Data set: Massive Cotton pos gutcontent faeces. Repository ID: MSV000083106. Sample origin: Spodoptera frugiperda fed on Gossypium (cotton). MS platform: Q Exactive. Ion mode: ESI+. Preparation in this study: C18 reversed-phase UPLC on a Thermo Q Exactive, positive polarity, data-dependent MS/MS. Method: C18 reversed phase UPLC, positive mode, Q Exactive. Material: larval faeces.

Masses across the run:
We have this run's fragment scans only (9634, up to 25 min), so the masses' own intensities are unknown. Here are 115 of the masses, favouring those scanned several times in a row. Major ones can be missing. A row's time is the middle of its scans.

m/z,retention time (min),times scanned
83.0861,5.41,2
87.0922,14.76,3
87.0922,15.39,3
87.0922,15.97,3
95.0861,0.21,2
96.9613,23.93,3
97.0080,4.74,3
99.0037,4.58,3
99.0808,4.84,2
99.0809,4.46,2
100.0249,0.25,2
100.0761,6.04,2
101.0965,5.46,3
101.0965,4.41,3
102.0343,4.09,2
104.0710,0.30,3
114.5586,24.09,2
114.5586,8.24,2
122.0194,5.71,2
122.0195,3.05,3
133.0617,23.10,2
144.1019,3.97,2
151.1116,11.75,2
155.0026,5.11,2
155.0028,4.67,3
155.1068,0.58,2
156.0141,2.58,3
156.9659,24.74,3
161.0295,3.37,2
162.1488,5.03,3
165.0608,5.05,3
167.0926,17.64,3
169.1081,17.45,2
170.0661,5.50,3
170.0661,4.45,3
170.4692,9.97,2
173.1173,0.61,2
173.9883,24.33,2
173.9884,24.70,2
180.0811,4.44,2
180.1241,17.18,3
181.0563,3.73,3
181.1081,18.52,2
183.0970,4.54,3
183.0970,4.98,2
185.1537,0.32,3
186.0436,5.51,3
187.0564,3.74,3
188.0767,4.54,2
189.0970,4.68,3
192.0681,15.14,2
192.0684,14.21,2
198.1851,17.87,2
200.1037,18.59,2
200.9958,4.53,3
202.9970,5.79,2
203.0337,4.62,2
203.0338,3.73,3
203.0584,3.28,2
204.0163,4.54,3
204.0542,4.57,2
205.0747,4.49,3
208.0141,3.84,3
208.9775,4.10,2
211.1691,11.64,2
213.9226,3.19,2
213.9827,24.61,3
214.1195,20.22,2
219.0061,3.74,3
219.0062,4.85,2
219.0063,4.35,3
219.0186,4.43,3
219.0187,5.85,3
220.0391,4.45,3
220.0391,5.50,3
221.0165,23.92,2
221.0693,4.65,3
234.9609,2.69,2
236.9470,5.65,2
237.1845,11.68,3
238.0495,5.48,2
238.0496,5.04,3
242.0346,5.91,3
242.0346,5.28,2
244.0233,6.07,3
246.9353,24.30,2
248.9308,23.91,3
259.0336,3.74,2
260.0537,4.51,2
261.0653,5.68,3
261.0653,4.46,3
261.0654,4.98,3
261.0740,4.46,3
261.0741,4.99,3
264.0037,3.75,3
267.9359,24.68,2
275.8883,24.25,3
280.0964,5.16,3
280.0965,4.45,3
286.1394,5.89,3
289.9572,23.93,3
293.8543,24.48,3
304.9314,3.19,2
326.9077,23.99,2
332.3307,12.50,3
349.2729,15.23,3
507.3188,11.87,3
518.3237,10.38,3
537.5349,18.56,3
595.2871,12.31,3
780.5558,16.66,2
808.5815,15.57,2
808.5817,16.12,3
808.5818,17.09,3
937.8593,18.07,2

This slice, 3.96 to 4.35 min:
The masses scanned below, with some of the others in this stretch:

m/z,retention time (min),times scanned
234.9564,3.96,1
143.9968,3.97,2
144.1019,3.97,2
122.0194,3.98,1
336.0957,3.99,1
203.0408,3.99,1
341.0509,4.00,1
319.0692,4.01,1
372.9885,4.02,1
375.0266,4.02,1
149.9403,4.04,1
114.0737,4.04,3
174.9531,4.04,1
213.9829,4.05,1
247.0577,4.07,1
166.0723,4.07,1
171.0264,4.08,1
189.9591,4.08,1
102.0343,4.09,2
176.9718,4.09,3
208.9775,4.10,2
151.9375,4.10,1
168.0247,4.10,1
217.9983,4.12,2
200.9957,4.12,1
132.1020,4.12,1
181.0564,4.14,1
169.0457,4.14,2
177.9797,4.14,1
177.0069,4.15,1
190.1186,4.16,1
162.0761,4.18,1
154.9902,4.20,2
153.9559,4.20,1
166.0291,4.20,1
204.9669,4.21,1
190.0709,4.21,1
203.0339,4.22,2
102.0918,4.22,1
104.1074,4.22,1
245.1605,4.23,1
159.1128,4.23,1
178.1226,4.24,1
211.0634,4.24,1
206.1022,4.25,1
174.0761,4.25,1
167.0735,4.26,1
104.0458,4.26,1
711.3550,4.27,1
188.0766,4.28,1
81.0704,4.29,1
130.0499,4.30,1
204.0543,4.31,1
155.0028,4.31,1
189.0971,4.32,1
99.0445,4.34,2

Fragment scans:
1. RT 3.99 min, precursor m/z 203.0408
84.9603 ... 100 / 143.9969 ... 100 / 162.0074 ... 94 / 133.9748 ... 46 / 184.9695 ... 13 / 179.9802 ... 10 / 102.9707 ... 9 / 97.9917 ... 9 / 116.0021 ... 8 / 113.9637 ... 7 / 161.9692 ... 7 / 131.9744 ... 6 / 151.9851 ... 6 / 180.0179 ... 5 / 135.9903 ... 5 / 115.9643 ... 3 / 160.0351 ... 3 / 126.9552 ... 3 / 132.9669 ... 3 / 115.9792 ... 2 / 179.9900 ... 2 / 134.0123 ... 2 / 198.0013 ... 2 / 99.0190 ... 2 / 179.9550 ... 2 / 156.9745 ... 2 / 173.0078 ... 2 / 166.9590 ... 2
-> Likely calcium adduct ion: CaC7H15O2S+. Confidence 0.62.

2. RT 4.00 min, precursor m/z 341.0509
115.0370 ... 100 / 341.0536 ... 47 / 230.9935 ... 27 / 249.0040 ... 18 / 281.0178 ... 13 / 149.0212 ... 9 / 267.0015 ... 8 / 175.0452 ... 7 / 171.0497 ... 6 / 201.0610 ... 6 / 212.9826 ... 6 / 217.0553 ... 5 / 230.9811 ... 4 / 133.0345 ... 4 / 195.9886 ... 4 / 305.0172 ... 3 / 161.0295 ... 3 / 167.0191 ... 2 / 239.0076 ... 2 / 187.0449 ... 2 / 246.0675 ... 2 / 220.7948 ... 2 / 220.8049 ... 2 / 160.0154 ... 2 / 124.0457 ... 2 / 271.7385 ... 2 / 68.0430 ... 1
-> Tentatively O=S(=O)(O)CC1OC(OCC(O)CO)C(O)C(O)C1O or a related isomer (C9H18O10S, [M+Na]+). Confidence 0.69. Class: Glycerolipids.
Fragment ions:
- 115.0370 = C3H8NaO3+
- 171.0497 = C4H11O7+
- 201.0610 = C5H13O8+
- 217.0553 = C5H13O9+
- 249.0040 = C6H10NaO7S+
- 341.0536 = precursor

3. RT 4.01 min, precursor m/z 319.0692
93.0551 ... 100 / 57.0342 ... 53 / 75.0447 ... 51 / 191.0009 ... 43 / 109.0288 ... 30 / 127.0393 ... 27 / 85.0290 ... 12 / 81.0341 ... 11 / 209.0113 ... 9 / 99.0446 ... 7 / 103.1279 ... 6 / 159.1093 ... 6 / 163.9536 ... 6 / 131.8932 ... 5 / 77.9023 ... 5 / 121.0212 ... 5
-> Elutes with scan 2, and together they fit one molecule, C9H18O10S, as [M+Na]+ there and [M+H]+ here. The ion is then C9H19O10S+.
Fragment ions:
- 57.0342 = C3H5O+
- 75.0447 = C3H7O2+
- 81.0341 = C5H5O+
- 85.0290 = C4H5O2+
- 93.0551 = C3H9O3+
- 99.0446 = C5H7O2+
- 109.0288 = C6H5O2+
- 127.0393 = C6H7O3+
- 191.0009 = C6H7O5S+
- 209.0113 = C6H9O6S+
Ranked candidates for C9H18O10S [M+H]+:
- O=S(=O)(O)CC1OC(OCC(O)CO)C(O)C(O)C1O: 0.48
- O=S(=O)(O)CC1OC(OC(CO)CO)C(O)C(O)C1O: 0.12
- other: 0.40

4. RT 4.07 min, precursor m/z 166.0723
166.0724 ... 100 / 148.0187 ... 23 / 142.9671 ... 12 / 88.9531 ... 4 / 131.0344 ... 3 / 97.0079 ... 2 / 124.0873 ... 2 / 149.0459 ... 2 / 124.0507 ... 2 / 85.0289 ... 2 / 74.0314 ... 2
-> Fragments with one fitting formula: 149.0459 C6H5N4O+, 124.0507 C5H6N3O+. No formula scored well. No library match.

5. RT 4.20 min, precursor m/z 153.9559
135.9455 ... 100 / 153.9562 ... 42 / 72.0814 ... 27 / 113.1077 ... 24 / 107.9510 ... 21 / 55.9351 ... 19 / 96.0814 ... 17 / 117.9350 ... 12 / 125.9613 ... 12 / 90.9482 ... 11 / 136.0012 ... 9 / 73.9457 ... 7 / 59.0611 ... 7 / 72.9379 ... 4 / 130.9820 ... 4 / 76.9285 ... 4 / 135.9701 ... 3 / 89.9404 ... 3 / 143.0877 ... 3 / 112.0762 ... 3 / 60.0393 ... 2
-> Reads as inorganic or metal-containing ion. Confidence 0.80.

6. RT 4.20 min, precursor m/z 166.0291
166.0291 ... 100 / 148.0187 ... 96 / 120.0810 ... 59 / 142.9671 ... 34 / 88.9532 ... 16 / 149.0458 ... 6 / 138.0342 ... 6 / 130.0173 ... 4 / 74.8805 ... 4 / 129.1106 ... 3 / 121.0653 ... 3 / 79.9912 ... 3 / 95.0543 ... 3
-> Mass differences fit H2O to 148.0187. No formula scored well. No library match.

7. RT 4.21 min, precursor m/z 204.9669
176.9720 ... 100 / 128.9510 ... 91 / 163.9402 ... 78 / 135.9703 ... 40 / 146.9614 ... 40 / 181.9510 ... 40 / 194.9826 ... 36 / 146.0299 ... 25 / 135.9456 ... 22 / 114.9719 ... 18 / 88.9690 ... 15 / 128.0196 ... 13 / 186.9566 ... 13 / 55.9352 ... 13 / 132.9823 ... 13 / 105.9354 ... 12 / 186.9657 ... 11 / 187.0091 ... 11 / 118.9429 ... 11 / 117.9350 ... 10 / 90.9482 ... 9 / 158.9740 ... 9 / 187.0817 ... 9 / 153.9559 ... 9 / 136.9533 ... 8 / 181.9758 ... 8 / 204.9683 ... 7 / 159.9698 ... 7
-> Reads as inorganic or metal-containing ion. Confidence 0.80.

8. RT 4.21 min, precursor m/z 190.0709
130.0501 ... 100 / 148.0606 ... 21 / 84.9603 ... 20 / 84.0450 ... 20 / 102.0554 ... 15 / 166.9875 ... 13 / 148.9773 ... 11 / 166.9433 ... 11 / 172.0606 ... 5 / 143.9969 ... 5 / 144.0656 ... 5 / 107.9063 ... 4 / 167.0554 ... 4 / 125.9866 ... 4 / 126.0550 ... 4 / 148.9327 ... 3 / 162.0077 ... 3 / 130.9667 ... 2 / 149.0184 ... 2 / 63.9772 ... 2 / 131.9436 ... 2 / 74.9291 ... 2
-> The ion is C7H12NO5+. This ion alone may not settle the call. Confidence 0.98.
Fragment ions:
- 84.0450 = C4H6NO+
- 102.0554 = C4H8NO2+
- 130.0501 = C5H8NO3+
- 144.0656 = C6H10NO3+
- 148.0606 = C5H10NO4+
- 172.0606 = C7H10NO4+

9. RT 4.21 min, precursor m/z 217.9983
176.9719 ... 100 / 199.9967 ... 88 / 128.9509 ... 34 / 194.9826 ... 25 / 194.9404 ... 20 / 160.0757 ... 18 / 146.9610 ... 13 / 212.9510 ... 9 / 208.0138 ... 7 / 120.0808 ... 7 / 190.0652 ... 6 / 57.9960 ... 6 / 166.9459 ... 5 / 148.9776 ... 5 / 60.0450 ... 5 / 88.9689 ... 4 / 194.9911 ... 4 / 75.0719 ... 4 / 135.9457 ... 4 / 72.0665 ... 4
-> Reads as inorganic or metal-containing ion. A better scan would help confirm this. Confidence 0.78.

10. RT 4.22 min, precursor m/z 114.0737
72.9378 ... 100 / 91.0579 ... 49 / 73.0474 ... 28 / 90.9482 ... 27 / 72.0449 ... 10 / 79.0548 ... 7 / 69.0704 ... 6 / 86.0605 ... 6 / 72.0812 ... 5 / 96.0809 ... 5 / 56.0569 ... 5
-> No formula scored well. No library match.

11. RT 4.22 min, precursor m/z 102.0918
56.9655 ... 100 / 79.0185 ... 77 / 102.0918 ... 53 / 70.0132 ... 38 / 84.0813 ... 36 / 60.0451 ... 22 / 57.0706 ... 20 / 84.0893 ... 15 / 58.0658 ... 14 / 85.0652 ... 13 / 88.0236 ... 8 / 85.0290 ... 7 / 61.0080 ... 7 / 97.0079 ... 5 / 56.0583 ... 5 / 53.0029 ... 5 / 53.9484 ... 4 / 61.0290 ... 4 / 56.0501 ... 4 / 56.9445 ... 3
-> Ion formula probably C5H12NO+. Much of the strong signal is not assigned to this ion.

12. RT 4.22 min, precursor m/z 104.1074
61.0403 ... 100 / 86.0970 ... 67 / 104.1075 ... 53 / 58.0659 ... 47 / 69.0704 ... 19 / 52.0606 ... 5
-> Ion formula probably C5H14NO+. Confidence 0.51.
Fragment ions:
- 58.0659 = C3H8N+
- 69.0704 = C5H9+
- 86.0970 = C5H12N+
- 104.1075 = precursor

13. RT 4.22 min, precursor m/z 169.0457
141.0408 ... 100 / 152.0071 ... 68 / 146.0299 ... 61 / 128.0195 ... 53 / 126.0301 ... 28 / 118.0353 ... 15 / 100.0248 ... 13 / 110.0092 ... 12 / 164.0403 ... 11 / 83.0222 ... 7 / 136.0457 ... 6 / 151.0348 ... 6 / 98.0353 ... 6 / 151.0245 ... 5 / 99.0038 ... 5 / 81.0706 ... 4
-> Likely magnesium adduct ion: MgC5H9N2O3+. A better scan would help confirm this. Confidence 0.91.

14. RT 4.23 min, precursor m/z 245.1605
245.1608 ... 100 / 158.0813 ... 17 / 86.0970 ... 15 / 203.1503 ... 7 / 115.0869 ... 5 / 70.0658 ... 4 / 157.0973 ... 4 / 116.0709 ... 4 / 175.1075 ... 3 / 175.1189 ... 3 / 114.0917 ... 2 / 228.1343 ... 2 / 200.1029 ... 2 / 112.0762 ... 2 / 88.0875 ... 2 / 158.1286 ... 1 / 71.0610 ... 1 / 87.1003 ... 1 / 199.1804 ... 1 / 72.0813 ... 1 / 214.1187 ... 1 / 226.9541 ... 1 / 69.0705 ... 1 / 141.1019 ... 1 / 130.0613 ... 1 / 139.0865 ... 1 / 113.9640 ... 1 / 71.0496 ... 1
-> Ion C10H21N4O3+, likely [M+H]+ of C10H20N4O3; structure open. Confidence 0.95. Class: Carboxylic acids and derivatives.
Fragment ions:
- 69.0705 = C5H9+
- 70.0658 = C4H8N+
- 71.0610 = C3H7N2+
- 72.0813 = C4H10N+
- 86.0970 = C5H12N+
- 88.0875 = C3H10N3+
- 112.0762 = C6H10NO+
- 114.0917 = C6H12NO+
- 115.0869 = C5H11N2O+
- 116.0709 = C5H10NO2+
- 130.0613 = C4H8N3O2+
- 139.0865 = C7H11N2O+
- 141.1019 = C7H13N2O+
- 157.0973 = C7H13N2O2+
- 158.0813 = C7H12NO3+
- 158.1286 = C7H16N3O+
- 175.1075 = C7H15N2O3+
- 175.1189 = C6H15N4O2+
- 200.1029 = C8H14N3O3+
- 203.1503 = C8H19N4O2+
- 214.1187 = C9H16N3O3+
- 228.1343 = C10H18N3O3+
- 245.1608 = precursor
Ranked candidates for C10H20N4O3 [M+H]+:
- CC(=O)NC(CCCNC(=N)N(C)C)C(=O)O (in silico): 0.10
- CN=C(NC)NCCCC(NC(C)=O)C(=O)O (in silico): 0.04
- other: 0.86

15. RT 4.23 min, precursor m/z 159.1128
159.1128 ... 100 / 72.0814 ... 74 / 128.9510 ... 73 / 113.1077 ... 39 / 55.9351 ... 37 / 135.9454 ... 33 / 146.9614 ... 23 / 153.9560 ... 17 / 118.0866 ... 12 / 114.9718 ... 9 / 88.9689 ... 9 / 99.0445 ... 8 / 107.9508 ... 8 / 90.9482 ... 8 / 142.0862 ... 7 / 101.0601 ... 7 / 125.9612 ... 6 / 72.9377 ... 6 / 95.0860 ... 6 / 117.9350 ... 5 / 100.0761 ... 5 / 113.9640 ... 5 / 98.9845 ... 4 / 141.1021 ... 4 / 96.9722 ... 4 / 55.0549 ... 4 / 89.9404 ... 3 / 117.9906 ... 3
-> The ion is C7H15N2O2+. A better scan would help confirm this.

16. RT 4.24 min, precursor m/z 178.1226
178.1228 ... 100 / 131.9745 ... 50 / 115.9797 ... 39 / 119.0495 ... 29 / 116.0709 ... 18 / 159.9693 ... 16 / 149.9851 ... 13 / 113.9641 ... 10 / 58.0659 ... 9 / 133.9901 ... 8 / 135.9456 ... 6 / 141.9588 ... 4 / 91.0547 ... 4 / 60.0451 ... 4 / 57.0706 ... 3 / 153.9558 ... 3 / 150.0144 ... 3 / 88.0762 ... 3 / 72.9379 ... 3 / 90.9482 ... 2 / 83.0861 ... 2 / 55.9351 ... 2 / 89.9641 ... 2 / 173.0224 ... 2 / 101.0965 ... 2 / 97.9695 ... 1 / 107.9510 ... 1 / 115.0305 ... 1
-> The ion is C11H16NO+.

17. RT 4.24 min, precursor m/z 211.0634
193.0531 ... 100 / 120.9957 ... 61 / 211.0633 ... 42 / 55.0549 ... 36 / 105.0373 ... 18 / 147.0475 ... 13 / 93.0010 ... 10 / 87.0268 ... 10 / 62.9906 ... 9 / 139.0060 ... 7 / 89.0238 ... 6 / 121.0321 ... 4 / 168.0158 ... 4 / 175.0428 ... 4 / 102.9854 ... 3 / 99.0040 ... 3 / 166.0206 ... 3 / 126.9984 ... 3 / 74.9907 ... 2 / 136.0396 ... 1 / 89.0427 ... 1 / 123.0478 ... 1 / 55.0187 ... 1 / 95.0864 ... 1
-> Ion C7H15O5S+, likely [M+H]+ of C7H14O5S; structure open. Confidence 0.88.
Fragment ions:
- 55.0549 = C4H7+
- 62.9906 = CH3OS+
- 87.0268 = C4H7S+
- 89.0238 = C3H5O3+
- 93.0010 = C2H5O2S+
- 105.0373 = C4H9OS+
- 120.9957 = C3H5O3S+
- 139.0060 = C3H7O4S+
- 147.0475 = C6H11O2S+
- 193.0531 = C7H13O4S+
- 211.0633 = precursor

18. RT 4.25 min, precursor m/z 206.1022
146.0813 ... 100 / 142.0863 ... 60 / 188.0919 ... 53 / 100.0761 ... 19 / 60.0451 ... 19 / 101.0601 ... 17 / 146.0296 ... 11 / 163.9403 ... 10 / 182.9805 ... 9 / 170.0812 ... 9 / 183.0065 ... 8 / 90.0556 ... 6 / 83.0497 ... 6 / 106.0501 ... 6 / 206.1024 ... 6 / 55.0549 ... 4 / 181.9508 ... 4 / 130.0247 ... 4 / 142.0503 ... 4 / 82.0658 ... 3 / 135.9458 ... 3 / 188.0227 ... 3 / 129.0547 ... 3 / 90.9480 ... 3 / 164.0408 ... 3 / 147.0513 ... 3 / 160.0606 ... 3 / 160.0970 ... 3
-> Ion C8H16NO5+, likely [M+H]+ of C8H15NO5; structure open. Confidence 0.96. Class: Carboxylic acids and derivatives.
Fragment ions:
- 55.0549 = C4H7+
- 60.0451 = C2H6NO+
- 83.0497 = C5H7O+
- 90.0556 = C3H8NO2+
- 100.0761 = C5H10NO+
- 101.0601 = C5H9O2+
- 106.0501 = C3H8NO3+
- 142.0863 = C7H12NO2+
- 146.0813 = C6H12NO3+
- 170.0812 = C8H12NO3+
- 188.0919 = C8H14NO4+
- 206.1024 = precursor

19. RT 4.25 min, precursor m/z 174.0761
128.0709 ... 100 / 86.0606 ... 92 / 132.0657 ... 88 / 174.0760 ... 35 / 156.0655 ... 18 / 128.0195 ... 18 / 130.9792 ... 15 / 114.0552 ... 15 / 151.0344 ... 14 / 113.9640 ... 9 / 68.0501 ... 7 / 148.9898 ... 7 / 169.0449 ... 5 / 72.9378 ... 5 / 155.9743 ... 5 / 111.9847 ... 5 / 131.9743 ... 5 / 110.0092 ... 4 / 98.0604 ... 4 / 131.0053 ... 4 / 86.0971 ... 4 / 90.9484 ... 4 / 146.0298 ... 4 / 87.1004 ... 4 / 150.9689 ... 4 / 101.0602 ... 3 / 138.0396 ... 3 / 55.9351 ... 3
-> Formula C7H11NO4, ion [M+H]+. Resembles Oxaceprol (CC(=O)N1CC(O)CC1C(=O)O) but not peak for peak; possibly an isomer. Compound class: Carboxylic acids and derivatives.
Fragment ions:
- 68.0501 = C4H6N+
- 86.0606 = C4H8NO+
- 114.0552 = C5H8NO2+
- 128.0709 = C6H10NO2+
- 132.0657 = C5H10NO3+
- 156.0655 = C7H10NO3+
- 174.0760 = precursor

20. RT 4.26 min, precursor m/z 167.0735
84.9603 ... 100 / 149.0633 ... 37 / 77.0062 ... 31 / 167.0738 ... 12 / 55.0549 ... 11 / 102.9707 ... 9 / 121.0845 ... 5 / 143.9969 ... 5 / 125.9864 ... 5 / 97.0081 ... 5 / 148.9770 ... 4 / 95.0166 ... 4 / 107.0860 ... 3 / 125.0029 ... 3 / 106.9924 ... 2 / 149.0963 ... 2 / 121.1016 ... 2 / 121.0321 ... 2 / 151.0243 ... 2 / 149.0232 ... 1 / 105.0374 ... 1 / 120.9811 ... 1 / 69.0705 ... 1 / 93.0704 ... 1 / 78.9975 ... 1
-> Ion C6H15O3S+, likely [M+H]+ of C6H14O3S; structure open.

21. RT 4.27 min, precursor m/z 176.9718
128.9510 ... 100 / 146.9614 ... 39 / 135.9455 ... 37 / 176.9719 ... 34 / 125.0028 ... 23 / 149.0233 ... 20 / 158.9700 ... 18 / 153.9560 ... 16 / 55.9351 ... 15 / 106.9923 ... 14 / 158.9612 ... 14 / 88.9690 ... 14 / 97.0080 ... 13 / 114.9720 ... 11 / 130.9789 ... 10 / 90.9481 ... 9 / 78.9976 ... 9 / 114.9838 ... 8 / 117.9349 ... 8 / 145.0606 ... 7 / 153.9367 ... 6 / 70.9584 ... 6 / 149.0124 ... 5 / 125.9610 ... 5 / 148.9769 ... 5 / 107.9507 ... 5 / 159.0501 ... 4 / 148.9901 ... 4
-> Reads as inorganic or metal-containing ion. Confidence 0.80.

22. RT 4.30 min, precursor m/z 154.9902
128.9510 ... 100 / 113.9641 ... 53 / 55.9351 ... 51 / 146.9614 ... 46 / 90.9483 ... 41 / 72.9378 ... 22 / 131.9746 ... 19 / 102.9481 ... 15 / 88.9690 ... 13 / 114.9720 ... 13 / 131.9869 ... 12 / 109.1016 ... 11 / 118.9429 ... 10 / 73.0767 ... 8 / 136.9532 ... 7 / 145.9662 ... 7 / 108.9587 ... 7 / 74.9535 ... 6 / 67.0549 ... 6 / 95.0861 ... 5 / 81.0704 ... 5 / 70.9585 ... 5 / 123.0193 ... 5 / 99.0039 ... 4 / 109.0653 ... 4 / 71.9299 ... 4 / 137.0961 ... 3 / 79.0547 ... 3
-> Reads as inorganic or metal-containing ion. Confidence 0.80.

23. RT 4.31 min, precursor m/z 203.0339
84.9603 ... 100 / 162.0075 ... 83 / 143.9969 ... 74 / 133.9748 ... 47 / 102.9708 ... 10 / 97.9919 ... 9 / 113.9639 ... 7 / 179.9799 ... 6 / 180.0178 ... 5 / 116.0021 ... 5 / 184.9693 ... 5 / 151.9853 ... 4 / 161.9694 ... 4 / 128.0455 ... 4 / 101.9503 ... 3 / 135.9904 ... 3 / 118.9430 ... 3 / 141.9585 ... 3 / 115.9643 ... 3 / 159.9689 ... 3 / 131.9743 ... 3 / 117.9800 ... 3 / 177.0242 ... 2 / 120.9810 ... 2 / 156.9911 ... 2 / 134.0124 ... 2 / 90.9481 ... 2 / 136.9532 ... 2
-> Reads as inorganic or metal-containing ion. Confidence 0.80.

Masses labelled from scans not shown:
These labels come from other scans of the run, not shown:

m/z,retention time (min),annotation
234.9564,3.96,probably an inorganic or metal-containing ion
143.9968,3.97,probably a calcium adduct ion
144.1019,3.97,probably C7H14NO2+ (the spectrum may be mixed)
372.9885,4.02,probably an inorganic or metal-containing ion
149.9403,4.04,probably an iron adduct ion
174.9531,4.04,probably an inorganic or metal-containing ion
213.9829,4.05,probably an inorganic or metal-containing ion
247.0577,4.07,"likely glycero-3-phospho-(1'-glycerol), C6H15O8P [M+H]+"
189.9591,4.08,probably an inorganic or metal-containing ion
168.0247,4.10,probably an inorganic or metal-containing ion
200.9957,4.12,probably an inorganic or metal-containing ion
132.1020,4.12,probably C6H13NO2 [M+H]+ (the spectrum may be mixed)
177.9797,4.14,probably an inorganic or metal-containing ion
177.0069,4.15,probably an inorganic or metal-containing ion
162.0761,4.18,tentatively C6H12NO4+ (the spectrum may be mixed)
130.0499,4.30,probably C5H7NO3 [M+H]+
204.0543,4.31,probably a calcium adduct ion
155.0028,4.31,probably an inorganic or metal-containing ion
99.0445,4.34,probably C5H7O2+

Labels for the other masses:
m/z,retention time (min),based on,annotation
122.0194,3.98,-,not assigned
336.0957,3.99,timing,probably [M+NH4]+ of the molecule that gives 341.0509 (tentatively O=S(=O)(O)CC1OC(OCC(O)CO)C(O)C(O)C1O or an isomer)
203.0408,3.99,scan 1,probably a calcium adduct ion
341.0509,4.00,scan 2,"tentatively O=S(=O)(O)CC1OC(OCC(O)CO)C(O)C(O)C1O or an isomer, C9H18O10S [M+Na]+"
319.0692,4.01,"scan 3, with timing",probably [M+H]+ of the molecule that gives 341.0509 (tentatively O=S(=O)(O)CC1OC(OCC(O)CO)C(O)C(O)C1O or an isomer)
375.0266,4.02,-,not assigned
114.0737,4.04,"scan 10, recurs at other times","not assigned (perhaps background, or a peak's tail)"
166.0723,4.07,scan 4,not assigned
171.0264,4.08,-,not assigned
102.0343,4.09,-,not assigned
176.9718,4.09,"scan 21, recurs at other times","probably an inorganic or metal-containing ion (perhaps background, or a peak's tail)"
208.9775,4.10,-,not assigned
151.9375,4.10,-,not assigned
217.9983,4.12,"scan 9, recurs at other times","probably an inorganic or metal-containing ion (perhaps background, or a peak's tail)"
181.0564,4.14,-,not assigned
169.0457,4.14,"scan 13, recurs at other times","probably a magnesium adduct ion (perhaps background, or a peak's tail)"
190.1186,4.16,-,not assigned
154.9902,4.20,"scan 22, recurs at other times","probably an inorganic or metal-containing ion (perhaps background, or a peak's tail)"
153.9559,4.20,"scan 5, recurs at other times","probably an inorganic or metal-containing ion (perhaps background, or a peak's tail)"
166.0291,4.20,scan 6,not assigned
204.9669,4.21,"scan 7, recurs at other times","probably an inorganic or metal-containing ion (perhaps background, or a peak's tail)"
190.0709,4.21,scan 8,probably C7H12NO5+
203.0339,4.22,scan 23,probably an inorganic or metal-containing ion
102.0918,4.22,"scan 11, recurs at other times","tentatively C5H12NO+ (the spectrum may be mixed) (perhaps background, or a peak's tail)"
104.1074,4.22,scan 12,tentatively C5H14NO+
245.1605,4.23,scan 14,probably C10H20N4O3 [M+H]+
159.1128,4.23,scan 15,probably C7H15N2O2+
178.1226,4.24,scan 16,probably C11H16NO+
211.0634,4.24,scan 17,probably C7H14O5S [M+H]+
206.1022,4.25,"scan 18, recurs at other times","probably C8H15NO5 [M+H]+ (perhaps background, or a peak's tail)"
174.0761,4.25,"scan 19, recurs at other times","tentatively Oxaceprol or an isomer, C7H11NO4 [M+H]+ (perhaps background, or a peak's tail)"
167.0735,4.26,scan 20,probably C6H14O3S [M+H]+
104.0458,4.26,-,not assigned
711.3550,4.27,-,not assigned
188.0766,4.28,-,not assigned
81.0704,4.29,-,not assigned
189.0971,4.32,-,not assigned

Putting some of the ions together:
- At 4.00 min, 3 masses probably come from one molecule, tentatively O=S(=O)(O)CC1OC(OCC(O)CO)C(O)C(O)C1O or an isomer (C9H18O10S): 341.0509 [M+Na]+, 319.0692 [M+H]+ and 336.0957 [M+NH4]+.